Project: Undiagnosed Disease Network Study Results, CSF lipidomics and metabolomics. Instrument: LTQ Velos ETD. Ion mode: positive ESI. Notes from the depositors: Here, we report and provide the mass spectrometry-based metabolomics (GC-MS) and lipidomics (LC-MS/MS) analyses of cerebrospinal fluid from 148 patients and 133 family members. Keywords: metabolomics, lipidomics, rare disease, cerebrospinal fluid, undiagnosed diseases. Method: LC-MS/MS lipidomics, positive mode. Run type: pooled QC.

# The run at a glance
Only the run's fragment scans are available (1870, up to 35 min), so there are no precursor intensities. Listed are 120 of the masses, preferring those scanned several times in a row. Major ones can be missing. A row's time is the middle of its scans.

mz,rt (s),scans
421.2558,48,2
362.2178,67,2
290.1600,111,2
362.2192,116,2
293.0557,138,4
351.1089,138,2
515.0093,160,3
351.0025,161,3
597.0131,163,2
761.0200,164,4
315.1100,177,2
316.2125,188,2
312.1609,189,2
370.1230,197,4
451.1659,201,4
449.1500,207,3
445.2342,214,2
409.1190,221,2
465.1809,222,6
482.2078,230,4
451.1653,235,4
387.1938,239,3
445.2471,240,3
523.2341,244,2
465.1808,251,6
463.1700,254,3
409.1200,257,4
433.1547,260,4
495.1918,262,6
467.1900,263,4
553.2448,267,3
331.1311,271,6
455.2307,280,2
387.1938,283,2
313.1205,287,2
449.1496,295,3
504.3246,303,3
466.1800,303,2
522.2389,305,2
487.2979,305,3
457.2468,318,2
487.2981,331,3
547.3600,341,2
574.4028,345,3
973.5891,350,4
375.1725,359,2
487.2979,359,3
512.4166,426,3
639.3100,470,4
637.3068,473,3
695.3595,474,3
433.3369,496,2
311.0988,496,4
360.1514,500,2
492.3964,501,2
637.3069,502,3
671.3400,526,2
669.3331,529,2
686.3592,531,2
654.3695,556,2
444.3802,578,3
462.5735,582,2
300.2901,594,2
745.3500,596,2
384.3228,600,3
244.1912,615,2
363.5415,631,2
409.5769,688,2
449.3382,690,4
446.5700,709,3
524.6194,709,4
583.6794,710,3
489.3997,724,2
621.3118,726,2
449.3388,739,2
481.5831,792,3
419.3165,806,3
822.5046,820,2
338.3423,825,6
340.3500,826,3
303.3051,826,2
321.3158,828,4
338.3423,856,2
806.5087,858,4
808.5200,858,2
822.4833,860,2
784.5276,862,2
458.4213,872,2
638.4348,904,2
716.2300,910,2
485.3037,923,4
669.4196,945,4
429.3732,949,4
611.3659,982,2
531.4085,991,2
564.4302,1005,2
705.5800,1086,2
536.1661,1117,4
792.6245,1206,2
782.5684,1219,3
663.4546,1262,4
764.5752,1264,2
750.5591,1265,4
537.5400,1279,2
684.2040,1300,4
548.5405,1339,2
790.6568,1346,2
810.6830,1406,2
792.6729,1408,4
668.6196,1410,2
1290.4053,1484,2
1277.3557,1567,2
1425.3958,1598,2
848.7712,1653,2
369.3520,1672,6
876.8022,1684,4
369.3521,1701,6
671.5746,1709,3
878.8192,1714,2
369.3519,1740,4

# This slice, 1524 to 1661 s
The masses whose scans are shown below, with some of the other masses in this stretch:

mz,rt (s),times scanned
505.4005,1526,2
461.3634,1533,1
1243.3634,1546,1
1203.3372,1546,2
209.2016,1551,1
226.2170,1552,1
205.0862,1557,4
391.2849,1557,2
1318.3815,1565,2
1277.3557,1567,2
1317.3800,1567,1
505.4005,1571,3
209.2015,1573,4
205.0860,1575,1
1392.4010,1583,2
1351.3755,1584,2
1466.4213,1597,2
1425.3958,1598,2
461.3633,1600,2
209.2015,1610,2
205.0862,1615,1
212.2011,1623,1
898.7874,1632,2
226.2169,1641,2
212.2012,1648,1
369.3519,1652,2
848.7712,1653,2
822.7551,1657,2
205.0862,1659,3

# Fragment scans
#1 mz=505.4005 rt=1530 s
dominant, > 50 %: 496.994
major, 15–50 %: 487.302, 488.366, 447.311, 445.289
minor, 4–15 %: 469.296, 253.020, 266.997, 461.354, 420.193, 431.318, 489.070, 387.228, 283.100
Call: Tentative composition C30H53N2O4+. This scan alone may not settle the call. Some main peaks are unassigned, so the spectrum may be mixed.

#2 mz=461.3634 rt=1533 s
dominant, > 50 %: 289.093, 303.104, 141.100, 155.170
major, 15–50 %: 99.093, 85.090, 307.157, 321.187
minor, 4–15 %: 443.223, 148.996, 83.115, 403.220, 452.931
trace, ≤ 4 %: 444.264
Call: Composition C29H49O4+; not identified further. This scan alone may not settle the call. Some main peaks are unassigned, so the spectrum may be mixed.

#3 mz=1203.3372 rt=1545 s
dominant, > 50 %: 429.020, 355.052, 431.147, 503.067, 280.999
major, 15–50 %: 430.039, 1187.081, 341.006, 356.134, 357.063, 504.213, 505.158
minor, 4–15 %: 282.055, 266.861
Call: Reads as siloxane background ion. This scan alone may not settle the call.

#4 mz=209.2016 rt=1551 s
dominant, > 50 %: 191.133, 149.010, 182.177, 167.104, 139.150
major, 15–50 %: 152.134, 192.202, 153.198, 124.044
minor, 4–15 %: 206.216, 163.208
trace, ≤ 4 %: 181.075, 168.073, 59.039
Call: Composition C13H25N2+; not identified further. This scan alone may not settle the call. Some main peaks are unassigned, so the spectrum may be mixed.

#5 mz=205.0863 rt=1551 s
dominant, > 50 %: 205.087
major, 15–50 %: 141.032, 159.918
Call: Composition C12H13O3+; not identified further. This scan alone may not settle the call.

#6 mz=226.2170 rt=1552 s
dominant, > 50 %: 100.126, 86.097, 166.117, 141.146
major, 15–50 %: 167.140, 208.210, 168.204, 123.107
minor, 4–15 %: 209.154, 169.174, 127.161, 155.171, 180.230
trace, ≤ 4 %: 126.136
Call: Tentative composition C14H28NO+. Some main peaks are unassigned, so the spectrum may be mixed.

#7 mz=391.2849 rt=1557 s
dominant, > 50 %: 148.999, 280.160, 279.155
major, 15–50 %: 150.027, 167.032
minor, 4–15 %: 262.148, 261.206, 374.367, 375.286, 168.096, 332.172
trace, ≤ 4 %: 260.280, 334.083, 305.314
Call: Tentative composition C24H39O4+. Some main peaks are unassigned, so the spectrum may be mixed.

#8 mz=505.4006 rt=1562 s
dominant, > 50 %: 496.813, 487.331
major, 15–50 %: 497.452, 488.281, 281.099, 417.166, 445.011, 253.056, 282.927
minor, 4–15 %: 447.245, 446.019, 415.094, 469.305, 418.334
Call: Tentative composition C30H53N2O4+. This scan alone may not settle the call. Some main peaks are unassigned, so the spectrum may be mixed.

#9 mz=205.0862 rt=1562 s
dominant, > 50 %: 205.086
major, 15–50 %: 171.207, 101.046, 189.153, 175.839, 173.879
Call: Tentative composition C12H13O3+. This scan alone may not settle the call.

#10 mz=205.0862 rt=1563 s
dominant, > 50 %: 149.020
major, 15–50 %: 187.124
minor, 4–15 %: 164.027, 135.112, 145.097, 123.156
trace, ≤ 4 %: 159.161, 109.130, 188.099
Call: Tentative composition C12H13O3+. Some main peaks are unassigned, so the spectrum may be mixed.

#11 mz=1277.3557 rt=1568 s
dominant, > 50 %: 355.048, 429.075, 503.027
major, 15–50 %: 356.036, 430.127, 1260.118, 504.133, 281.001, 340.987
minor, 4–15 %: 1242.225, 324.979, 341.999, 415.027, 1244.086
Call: Reads as siloxane background ion. This scan alone may not settle the call.

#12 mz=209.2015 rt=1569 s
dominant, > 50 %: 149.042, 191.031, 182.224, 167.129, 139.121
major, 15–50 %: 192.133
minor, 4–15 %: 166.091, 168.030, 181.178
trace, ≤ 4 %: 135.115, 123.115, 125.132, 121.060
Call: Composition C13H25N2+; not identified further. This scan alone may not settle the call. Some main peaks are unassigned, so the spectrum may be mixed.

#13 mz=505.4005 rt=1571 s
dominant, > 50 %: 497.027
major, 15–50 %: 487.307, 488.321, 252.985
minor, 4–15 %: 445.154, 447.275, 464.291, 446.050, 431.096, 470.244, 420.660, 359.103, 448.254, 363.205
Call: Tentative composition C30H53N2O4+. This scan alone may not settle the call.

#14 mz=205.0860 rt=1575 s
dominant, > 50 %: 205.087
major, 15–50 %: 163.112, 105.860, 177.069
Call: Tentative composition C12H13O3+.

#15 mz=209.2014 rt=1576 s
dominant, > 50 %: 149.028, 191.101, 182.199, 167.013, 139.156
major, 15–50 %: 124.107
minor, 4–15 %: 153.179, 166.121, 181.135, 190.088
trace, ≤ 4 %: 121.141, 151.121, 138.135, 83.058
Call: Composition C13H25N2+; not identified further. This scan alone may not settle the call. Some main peaks are unassigned, so the spectrum may be mixed.

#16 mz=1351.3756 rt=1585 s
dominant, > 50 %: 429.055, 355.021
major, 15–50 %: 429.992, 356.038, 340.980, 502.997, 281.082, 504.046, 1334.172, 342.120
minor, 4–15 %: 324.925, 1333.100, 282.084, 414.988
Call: Reads as siloxane background ion. This scan alone may not settle the call.

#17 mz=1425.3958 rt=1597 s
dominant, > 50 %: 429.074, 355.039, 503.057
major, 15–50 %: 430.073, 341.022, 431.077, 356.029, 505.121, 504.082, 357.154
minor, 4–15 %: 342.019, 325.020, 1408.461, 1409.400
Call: Reads as siloxane background ion. This scan alone may not settle the call.

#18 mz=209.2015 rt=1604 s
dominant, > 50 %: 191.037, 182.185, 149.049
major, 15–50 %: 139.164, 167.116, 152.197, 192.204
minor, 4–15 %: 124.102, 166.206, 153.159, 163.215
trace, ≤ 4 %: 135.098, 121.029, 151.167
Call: Tentative composition C13H25N2+. This scan alone may not settle the call. Some main peaks are unassigned, so the spectrum may be mixed.

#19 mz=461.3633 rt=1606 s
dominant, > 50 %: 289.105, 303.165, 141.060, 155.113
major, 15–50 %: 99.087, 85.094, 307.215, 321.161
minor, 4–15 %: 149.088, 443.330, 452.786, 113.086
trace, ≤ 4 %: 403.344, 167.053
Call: Tentative composition C29H49O4+. This scan alone may not settle the call. Some main peaks are unassigned, so the spectrum may be mixed.

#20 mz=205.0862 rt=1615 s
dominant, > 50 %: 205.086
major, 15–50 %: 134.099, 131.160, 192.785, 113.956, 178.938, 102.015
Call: Composition C12H13O3+; not identified further. This scan alone may not settle the call.

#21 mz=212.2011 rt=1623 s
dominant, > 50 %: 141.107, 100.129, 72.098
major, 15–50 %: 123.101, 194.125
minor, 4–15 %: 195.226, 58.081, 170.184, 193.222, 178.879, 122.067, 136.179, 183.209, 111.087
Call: Tentative composition C13H26NO+. Some main peaks are unassigned, so the spectrum may be mixed.

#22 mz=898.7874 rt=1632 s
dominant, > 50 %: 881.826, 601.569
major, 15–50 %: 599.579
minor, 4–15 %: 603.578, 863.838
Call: Composition C57H104NO6+; not identified further. This scan alone may not settle the call. Some main peaks are unassigned, so the spectrum may be mixed.

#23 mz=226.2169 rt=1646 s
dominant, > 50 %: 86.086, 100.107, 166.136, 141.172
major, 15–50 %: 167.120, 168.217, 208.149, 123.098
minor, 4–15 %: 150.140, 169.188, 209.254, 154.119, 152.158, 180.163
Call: Tentative composition C14H28NO+. Some main peaks are unassigned, so the spectrum may be mixed.

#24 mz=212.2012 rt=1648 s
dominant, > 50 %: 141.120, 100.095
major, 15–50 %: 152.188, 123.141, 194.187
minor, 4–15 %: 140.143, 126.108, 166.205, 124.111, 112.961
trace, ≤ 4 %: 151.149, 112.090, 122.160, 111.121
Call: Tentative composition C13H26NO+. Some main peaks are unassigned, so the spectrum may be mixed.

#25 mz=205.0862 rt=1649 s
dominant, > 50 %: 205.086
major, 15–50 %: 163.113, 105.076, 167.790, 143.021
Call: Tentative composition C12H13O3+.

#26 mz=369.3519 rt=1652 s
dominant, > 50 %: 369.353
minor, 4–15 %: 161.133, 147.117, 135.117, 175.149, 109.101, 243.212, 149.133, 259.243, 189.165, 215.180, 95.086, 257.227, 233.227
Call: Composition C27H45+; not identified further. Likely class: Steroids and steroid derivatives.
Peak formulas, by exact mass:
- m/z 95.086 C7H11+
- m/z 109.101 C8H13+
- m/z 135.117 C10H15+
- m/z 147.117 C11H15+
- m/z 149.133 C11H17+
- m/z 161.133 C12H17+
- m/z 175.149 C13H19+
- m/z 189.165 C14H21+
- m/z 215.180 C16H23+
- m/z 233.227 C17H29+
- m/z 243.212 C18H27+
- m/z 257.227 C19H29+
- m/z 259.243 C19H31+
- m/z 369.353 C27H45+ (precursor)

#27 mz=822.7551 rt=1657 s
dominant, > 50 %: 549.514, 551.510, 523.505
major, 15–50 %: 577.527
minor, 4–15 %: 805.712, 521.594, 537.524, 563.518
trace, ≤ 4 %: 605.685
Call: Composition C51H100NO6+; not identified further. This scan alone may not settle the call.

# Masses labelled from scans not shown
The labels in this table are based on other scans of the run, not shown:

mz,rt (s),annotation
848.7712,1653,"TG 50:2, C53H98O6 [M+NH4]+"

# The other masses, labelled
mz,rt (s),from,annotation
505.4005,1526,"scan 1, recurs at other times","tentatively C30H53N2O4+ (the spectrum may be mixed) (perhaps background, or a peak's tail)"
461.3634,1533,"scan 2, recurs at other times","probably C29H49O4+ (the spectrum may be mixed) (perhaps background, or a peak's tail)"
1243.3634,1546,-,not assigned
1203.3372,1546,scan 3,probably a siloxane background ion
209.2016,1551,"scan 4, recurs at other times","probably C13H25N2+ (the spectrum may be mixed) (perhaps background, or a peak's tail)"
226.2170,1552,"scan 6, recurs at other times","tentatively C14H28NO+ (the spectrum may be mixed) (perhaps background, or a peak's tail)"
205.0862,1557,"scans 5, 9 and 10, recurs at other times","probably C12H13O3+ (perhaps background, or a peak's tail)"
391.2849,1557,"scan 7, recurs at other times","tentatively C24H39O4+ (the spectrum may be mixed) (perhaps background, or a peak's tail)"
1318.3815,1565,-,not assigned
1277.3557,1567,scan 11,probably a siloxane background ion
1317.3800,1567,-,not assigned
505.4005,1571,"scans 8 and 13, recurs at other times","tentatively C30H53N2O4+ (the spectrum may be mixed) (perhaps background, or a peak's tail)"
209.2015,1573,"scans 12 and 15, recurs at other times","probably C13H25N2+ (the spectrum may be mixed) (perhaps background, or a peak's tail)"
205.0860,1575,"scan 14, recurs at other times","tentatively C12H13O3+ (perhaps background, or a peak's tail)"
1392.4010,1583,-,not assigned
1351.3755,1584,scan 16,probably a siloxane background ion
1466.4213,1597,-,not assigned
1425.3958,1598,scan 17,probably a siloxane background ion
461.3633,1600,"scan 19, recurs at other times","tentatively C29H49O4+ (the spectrum may be mixed) (perhaps background, or a peak's tail)"
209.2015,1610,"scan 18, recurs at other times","tentatively C13H25N2+ (the spectrum may be mixed) (perhaps background, or a peak's tail)"
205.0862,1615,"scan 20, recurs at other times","probably C12H13O3+ (perhaps background, or a peak's tail)"
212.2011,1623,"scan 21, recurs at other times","tentatively C13H26NO+ (the spectrum may be mixed) (perhaps background, or a peak's tail)"
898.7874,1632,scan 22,probably C57H104NO6+ (the spectrum may be mixed)
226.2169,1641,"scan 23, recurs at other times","tentatively C14H28NO+ (the spectrum may be mixed) (perhaps background, or a peak's tail)"
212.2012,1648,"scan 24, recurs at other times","tentatively C13H26NO+ (the spectrum may be mixed) (perhaps background, or a peak's tail)"
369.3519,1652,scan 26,C27H45+
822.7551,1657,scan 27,probably C51H100NO6+
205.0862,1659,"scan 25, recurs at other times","tentatively C12H13O3+ (perhaps background, or a peak's tail)"